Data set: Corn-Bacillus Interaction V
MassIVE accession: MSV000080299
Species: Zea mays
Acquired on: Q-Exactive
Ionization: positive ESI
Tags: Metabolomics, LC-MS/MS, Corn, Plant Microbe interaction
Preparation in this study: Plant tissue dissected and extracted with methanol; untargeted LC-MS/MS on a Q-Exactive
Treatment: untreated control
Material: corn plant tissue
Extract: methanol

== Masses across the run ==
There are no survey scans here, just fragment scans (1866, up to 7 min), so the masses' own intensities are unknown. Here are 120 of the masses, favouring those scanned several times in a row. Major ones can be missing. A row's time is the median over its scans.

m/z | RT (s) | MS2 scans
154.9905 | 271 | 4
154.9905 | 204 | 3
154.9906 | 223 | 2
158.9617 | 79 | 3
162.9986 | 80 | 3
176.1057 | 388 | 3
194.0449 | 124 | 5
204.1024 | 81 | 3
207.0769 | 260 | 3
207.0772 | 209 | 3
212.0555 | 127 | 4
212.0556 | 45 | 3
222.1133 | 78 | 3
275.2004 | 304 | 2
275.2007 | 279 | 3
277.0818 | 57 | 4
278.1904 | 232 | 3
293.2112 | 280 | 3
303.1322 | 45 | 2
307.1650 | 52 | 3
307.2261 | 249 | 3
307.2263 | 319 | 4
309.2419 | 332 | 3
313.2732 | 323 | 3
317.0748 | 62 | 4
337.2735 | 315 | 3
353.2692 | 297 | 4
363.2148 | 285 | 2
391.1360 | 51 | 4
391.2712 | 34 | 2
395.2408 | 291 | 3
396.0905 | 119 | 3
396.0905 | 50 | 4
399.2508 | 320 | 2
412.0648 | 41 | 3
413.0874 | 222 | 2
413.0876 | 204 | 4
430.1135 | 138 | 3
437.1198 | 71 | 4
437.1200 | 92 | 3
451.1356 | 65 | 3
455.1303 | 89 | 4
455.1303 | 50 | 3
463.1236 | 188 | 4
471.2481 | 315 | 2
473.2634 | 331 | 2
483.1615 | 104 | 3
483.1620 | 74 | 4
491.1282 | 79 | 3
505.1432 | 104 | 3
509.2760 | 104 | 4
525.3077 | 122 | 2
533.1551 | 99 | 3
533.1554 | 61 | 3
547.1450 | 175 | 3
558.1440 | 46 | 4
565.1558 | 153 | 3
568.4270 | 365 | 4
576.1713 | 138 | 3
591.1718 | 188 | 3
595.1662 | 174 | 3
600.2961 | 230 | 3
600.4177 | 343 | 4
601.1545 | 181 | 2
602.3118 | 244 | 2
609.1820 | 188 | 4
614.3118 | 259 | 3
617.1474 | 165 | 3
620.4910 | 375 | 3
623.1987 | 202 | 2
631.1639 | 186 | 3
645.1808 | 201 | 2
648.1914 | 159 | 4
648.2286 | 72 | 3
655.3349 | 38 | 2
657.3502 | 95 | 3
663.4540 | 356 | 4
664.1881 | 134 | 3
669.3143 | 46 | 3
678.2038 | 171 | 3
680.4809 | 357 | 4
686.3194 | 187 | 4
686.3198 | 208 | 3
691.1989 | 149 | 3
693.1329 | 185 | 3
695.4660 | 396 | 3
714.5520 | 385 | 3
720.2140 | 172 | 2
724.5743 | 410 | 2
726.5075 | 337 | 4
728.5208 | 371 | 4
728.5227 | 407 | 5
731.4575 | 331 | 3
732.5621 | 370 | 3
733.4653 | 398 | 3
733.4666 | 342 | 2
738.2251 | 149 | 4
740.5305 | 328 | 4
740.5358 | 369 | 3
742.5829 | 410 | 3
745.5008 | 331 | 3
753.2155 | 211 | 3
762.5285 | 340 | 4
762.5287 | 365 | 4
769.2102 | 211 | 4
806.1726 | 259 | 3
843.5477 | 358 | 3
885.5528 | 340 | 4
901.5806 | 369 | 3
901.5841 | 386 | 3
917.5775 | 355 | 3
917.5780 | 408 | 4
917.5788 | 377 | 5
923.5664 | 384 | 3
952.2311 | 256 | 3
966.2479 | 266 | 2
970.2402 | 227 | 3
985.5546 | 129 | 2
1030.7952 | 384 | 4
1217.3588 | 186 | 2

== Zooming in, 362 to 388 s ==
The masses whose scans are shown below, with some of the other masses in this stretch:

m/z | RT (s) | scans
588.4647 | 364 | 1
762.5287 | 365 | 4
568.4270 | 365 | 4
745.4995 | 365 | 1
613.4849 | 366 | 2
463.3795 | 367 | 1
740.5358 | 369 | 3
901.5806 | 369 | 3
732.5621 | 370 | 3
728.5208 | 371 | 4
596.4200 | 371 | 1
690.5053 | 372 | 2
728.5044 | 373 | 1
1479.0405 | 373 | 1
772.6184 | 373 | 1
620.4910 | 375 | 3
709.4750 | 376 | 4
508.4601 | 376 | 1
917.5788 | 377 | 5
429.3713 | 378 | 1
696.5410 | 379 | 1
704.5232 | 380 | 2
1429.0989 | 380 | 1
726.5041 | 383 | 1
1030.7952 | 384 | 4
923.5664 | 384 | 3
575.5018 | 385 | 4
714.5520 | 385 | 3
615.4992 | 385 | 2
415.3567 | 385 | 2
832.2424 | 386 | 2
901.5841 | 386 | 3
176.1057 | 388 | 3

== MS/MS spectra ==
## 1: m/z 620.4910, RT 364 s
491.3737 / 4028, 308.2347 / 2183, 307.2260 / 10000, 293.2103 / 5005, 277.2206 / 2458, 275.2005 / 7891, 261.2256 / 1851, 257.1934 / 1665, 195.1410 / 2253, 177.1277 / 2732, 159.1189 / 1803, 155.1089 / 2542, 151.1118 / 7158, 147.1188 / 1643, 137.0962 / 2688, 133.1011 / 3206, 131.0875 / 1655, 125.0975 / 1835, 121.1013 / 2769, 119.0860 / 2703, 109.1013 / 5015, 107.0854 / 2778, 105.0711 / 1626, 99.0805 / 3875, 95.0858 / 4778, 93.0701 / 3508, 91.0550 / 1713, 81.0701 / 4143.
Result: Formula candidates: C34H70NO6S+ 0.22; C37H66NO6+ 0.20. Low-mass fragments fit 151.1118 C10H15O+, 137.0962 C9H13O+, 133.1011 C10H13+, 121.1013 C9H13+, 119.0860 C9H11+, 109.1013 C8H13+, 107.0854 C8H11+, 99.0805 C6H11O+, 95.0858 C7H11+, 93.0701 C7H9+, 91.0550 C7H7+, 81.0701 C6H9+. Often a marker: 91.0550 (benzyl or tropylium); isomers are possible.

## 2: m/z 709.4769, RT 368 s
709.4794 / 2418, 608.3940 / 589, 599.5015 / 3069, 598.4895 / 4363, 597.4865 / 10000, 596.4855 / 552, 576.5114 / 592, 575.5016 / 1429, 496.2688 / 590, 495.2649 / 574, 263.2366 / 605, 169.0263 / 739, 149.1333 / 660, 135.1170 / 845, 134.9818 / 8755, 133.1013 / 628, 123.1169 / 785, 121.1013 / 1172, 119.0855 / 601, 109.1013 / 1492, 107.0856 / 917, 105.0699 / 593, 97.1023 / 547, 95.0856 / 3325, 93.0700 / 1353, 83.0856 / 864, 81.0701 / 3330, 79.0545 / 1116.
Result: Ion formula C38H71NaO8P+; adduct and structure open. (p = 0.94). Likely class: Glycerophospholipids.
Annotated peaks: 709.4794: precursor; 599.5015: C37H68NaO4+ (CH3O4P lost); 263.2366: C18H31O+; 149.1333: C11H17+; 135.1170: C10H15+; 134.9818: CH5NaO4P+; 133.1013: C10H13+; 123.1169: C9H15+; 121.1013: C9H13+; 119.0855: C9H11+; 109.1013: C8H13+; 107.0856: C8H11+; 105.0699: C8H9+; 95.0856: C7H11+; 93.0700: C7H9+; 83.0856: C6H11+; 81.0701: C6H9+; 79.0545: C6H7+

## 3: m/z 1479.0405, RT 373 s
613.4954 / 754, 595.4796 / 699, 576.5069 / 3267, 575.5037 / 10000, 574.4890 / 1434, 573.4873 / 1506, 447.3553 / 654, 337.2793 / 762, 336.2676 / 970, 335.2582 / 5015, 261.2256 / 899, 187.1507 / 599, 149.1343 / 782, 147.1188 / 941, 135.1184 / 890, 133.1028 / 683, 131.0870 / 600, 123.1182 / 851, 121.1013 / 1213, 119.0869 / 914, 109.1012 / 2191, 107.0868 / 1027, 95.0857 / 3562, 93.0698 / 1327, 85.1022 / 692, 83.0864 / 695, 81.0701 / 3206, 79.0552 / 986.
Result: Low-mass fragments fit 121.1013 C9H13+, 109.1012 C8H13+, 95.0857 C7H11+, 93.0698 C7H9+, 81.0701 C6H9+.

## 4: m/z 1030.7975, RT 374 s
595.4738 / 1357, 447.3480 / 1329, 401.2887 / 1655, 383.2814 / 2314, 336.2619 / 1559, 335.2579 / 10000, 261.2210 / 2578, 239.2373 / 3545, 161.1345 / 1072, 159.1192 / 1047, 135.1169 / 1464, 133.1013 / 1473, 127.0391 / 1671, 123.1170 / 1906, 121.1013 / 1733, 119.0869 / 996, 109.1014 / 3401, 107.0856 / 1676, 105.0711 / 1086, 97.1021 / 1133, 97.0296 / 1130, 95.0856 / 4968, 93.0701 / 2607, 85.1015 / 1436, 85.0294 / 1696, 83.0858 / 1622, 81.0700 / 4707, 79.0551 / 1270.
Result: Low-mass fragments fit 135.1169 C10H15+, 133.1013 C10H13+, 127.0391 C6H7O3+, 123.1170 C9H15+, 121.1013 C9H13+, 109.1014 C8H13+, 107.0856 C8H11+, 95.0856 C7H11+, 93.0701 C7H9+, 85.1015 C6H13+, 83.0858 C6H11+, 81.0700 C6H9+.

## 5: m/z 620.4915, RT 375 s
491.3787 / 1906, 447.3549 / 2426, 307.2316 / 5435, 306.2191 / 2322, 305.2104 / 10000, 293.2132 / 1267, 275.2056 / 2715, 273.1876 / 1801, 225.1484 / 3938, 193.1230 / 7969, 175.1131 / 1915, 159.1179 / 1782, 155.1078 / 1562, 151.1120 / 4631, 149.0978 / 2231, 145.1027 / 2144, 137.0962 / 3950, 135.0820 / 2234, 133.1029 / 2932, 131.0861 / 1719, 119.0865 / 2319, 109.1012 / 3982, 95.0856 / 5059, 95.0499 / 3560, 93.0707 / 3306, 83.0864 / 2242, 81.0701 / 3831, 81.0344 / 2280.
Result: Tentative composition C37H66NO6+. This scan alone may not settle the call. (p = 0.78).
Annotated peaks: 306.2191: C19H30O3+•; 305.2104: C19H29O3+; 293.2132: C21H27N+•; 225.1484: C13H21O3+; 193.1230: C12H17O2+; 159.1179: C12H15+; 151.1120: C10H15O+; 137.0962: C9H13O+; 131.0861: C10H11+; 119.0865: C9H11+; 109.1012: C8H13+; 95.0856: C7H11+; 95.0499: C6H7O+; 93.0707: C7H9+; 83.0864: C6H11+; 81.0701: C6H9+; 81.0344: C5H5O+

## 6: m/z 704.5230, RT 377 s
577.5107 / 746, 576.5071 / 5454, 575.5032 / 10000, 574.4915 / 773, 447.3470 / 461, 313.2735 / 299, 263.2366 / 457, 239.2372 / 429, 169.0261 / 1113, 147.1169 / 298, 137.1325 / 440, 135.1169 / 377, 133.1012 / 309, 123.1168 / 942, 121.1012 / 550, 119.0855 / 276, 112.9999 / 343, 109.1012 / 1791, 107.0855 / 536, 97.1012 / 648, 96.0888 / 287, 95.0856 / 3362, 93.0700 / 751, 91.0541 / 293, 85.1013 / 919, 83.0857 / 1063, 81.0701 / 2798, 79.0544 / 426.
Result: Ion C38H75NO8P+, likely [M+NH4]+ of C38H71O8P; structure open. (p = 0.97). Likely class: Glycerophospholipids.
Annotated peaks: 575.5032: C37H67O4+; 263.2366: C18H31O+; 239.2372: C16H31O+; 169.0261: C4H10O5P+; 137.1325: C10H17+; 123.1168: C9H15+; 121.1012: C9H13+; 109.1012: C8H13+; 107.0855: C8H11+; 97.1012: C7H13+; 95.0856: C7H11+; 93.0700: C7H9+; 85.1013: C6H13+; 83.0857: C6H11+; 81.0701: C6H9+; 79.0544: C6H7+

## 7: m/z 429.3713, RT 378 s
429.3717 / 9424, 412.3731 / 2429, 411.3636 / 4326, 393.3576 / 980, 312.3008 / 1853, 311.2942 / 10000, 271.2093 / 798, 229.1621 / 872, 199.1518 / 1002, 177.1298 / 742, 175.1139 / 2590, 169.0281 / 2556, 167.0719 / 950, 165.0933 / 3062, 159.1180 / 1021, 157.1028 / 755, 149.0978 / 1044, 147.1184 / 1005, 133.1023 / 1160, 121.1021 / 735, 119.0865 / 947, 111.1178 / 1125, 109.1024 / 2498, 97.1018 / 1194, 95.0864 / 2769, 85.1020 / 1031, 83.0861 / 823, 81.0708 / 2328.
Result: Tentative composition C29H49O2+. (p = 0.53).
Annotated peaks: 429.3717: precursor; 411.3636: C29H47O+ (H2O lost); 311.2942: C20H39O2+ (C9H10 lost); 121.1021: C9H13+; 119.0865: C9H11+; 111.1178: C8H15+; 97.1018: C7H13+; 95.0864: C7H11+; 85.1020: C6H13+; 83.0861: C6H11+; 81.0708: C6H9+

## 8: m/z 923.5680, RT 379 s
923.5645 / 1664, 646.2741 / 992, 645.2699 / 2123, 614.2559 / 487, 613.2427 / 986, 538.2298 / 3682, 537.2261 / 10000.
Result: Tentative composition C56H76N4NaO6+. Another ion of the same compound would help confirm this. (p = 0.71).
Annotated peaks: 923.5645: precursor; 614.2559: C39H36NO6+; 613.2427: C35H34N4NaO5+

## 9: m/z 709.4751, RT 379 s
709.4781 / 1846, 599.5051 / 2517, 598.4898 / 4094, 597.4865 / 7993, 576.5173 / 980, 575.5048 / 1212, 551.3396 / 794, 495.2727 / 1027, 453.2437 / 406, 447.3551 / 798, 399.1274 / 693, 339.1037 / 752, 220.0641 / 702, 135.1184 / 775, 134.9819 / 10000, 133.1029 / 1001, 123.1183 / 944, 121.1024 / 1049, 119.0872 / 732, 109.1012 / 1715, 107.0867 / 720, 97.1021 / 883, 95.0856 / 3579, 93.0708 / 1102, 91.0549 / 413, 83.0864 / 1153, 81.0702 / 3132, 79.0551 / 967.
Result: Ion C38H71NaO8P+, likely [M+Na]+ of C38H71O8P; structure open. (p = 0.94). Likely class: Glycerophospholipids.
Annotated peaks: 709.4781: precursor; 575.5048: C37H67O4+ (CH4NaO4P lost); 134.9819: CH5NaO4P+; 109.1012: C8H13+; 97.1021: C7H13+; 95.0856: C7H11+; 93.0708: C7H9+; 91.0549: C7H7+; 83.0864: C6H11+; 81.0702: C6H9+; 79.0551: C6H7+
Structure candidates for C38H71O8P [M+Na]+, most likely first: CCCCCC=CCC=CCCCCCCCC(=O)OC(COC(=O)CCCCCCCCCCCCCCC)COP(=O)(O)OC: 0.18; CCCCCCC=CCC=CCCCCCCCC(=O)OC(COC(=O)CCCCCCCCCCCCCC)COP(=O)(O)OC: 0.04; CCCCC=CCC=CCCCCCCCC(=O)OC(COC(=O)CCCCCCCCCCCCCCCC)COP(=O)(O)OC: 0.03; CCCCCC=CCC=CCCCCCCCCCC(=O)OC(COC(=O)CCCCCCCCCCCCC)COP(=O)(O)OC: 0.03; CCCCCC=CCC=CCCCCCCCC(=O)OCC(COP(=O)(O)OC)OC(=O)CCCCCCCCCCCCCCC (in silico): 0.03; none of these: 0.69

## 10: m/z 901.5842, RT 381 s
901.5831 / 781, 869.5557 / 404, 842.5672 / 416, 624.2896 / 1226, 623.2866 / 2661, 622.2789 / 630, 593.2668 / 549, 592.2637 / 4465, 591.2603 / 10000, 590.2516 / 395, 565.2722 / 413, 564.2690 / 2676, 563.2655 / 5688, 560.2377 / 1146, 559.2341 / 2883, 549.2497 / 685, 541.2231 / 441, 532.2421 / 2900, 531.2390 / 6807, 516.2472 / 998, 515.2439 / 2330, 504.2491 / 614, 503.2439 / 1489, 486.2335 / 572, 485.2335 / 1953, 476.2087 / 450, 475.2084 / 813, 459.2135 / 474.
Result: Ion C56H77N4O6+, likely [M+H]+ of C56H76N4O6; structure open. (p = 0.74).
Annotated peaks: 901.5831: precursor; 869.5557: C55H73N4O5+ (CH4O lost); 623.2866: C36H39N4O6+; 591.2603: C35H35N4O5+; 563.2655: C34H35N4O4+; 559.2341: C34H31N4O4+; 549.2497: C33H33N4O4+; 531.2390: C33H31N4O3+; 476.2087: C28H30NO6+
Structure candidates for C56H76N4O6 [M+H]+, most likely first: C=CC1=C(C)C2=NC1=CC1=NC(=CC3=C(C)C4=C(O)C(OC)(C(=O)OC)C(=C5NC(=C2)C(C)C5CCC(=O)OCC=C(C)CCCC(C)CCCC(C)CCCC(C)C)C4=N3)C(CC)=C1C: 0.19; none of these: 0.81

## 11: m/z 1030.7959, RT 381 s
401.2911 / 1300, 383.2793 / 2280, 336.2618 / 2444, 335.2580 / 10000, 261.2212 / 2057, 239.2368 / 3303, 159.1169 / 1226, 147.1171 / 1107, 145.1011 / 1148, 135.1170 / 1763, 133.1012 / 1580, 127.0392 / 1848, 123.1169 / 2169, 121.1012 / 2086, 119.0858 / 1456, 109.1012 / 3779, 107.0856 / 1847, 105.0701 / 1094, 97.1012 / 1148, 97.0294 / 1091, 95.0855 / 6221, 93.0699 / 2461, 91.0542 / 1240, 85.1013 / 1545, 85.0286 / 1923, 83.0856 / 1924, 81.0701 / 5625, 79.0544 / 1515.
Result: Low-mass fragments fit 159.1169 C12H15+, 147.1171 C11H15+, 145.1011 C11H13+, 135.1170 C10H15+, 133.1012 C10H13+, 127.0392 C6H7O3+, 123.1169 C9H15+, 121.1012 C9H13+, 119.0858 C9H11+, 109.1012 C8H13+, 107.0856 C8H11+, 105.0701 C8H9+, 97.1012 C7H13+, 95.0855 C7H11+, 93.0699 C7H9+, 91.0542 C7H7+, 85.1013 C6H13+, 85.0286 C4H5O2+, 83.0856 C6H11+, 81.0701 C6H9+, 79.0544 C6H7+.

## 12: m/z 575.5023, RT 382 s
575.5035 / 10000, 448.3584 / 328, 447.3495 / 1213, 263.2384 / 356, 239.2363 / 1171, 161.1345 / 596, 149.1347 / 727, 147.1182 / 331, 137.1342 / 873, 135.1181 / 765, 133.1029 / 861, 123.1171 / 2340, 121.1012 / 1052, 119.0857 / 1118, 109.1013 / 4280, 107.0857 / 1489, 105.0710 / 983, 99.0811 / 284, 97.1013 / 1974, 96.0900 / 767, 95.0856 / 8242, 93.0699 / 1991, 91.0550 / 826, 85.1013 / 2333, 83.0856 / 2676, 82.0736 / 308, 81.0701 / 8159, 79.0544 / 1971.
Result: Formula candidates: C37H67O4+ 0.49. Low-mass fragments fit 123.1171 C9H15+, 121.1012 C9H13+, 119.0857 C9H11+, 109.1013 C8H13+, 107.0857 C8H11+, 97.1013 C7H13+, 95.0856 C7H11+, 93.0699 C7H9+, 91.0550 C7H7+, 85.1013 C6H13+, 83.0856 C6H11+, 81.0701 C6H9+, 79.0544 C6H7+.

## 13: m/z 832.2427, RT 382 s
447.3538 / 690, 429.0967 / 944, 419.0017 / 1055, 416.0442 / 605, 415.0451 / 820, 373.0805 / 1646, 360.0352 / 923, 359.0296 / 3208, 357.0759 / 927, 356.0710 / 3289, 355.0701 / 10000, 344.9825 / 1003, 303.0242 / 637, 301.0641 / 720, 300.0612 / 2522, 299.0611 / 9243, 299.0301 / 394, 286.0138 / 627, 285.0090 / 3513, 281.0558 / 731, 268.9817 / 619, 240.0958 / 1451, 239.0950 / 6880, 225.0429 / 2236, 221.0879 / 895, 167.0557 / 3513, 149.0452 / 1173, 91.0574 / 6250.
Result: Likely siloxane background ion. (p = 0.95)

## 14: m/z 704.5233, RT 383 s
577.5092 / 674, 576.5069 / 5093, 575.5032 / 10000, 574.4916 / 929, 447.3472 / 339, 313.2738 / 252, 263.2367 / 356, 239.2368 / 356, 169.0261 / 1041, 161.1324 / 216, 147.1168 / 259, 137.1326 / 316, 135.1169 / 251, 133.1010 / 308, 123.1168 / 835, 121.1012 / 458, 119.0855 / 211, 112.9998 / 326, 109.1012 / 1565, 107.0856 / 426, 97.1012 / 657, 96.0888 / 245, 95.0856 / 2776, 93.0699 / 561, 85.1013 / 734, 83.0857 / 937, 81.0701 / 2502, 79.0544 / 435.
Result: [M+NH4]+ of C38H71O8P; a weak lead is CCCCCC=CCC=CCCCCCCCC(=O)OC(COC(=O)CCCCCCCCCCCCCCC)COP(=O)(O)OC or something close to it. (p = 0.54). Likely class: Glycerophospholipids.
Annotated peaks: 575.5032: C37H67O4+; 169.0261: C4H10O5P+; 123.1168: C9H15+; 121.1012: C9H13+; 109.1012: C8H13+; 107.0856: C8H11+; 97.1012: C7H13+; 95.0856: C7H11+; 93.0699: C7H9+; 85.1013: C6H13+; 83.0857: C6H11+; 81.0701: C6H9+; 79.0544: C6H7+

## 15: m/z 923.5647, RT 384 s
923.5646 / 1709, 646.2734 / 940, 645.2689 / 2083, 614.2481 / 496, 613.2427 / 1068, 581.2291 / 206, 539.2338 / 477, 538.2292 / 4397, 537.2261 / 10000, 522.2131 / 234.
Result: Appears at about the same time as scan 10, and the two masses fit one molecule, C56H76N4O6, as [M+H]+ there and [M+Na]+ here. The ion is then C56H76N4NaO6+.
Annotated peaks: 923.5646: precursor; 613.2427: C35H34N4NaO5+

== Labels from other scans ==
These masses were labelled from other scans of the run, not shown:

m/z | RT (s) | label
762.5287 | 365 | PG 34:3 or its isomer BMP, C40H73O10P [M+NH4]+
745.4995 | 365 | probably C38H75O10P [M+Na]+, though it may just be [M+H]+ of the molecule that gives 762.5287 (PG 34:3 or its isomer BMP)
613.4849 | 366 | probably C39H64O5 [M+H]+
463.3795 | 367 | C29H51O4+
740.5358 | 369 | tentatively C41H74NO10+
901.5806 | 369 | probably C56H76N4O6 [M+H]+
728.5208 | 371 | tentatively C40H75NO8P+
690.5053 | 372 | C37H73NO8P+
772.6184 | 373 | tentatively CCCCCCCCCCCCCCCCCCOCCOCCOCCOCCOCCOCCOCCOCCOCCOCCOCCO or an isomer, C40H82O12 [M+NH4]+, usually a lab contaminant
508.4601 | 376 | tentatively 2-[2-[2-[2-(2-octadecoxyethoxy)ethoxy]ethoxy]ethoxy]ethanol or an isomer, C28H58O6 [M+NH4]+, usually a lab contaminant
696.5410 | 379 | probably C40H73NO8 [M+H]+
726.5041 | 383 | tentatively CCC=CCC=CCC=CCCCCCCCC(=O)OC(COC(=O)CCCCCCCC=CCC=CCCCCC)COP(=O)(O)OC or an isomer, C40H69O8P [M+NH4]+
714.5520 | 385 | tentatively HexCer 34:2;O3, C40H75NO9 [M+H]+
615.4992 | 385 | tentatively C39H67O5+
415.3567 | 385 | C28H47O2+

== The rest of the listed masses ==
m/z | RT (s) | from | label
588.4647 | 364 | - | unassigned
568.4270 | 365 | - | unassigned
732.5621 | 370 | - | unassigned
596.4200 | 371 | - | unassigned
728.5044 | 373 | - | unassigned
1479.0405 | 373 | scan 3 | unassigned
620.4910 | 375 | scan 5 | tentatively C37H66NO6+
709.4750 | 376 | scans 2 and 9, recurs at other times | probably C38H71O8P [M+Na]+ (perhaps background, or a peak's tail)
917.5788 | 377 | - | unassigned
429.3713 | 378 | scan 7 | tentatively C29H49O2+
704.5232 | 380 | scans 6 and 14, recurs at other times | tentatively CCCCCC=CCC=CCCCCCCCC(=O)OC(COC(=O)CCCCCCCCCCCCCCC)COP(=O)(O)OC or an isomer, C38H71O8P [M+NH4]+ (perhaps background, or a peak's tail)
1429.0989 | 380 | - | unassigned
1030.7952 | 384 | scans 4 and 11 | unassigned
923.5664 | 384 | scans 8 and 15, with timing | probably [M+Na]+ of the molecule that gives 901.5841 (C56H76N4O6)
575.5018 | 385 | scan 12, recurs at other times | unassigned (perhaps background, or a peak's tail)
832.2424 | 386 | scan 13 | probably a siloxane background ion
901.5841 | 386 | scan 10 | probably C56H76N4O6 [M+H]+
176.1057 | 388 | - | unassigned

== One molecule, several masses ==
- At 386 s, 2 masses probably come from one molecule, C56H76N4O6: 901.5841 [M+H]+ and 923.5664 [M+Na]+.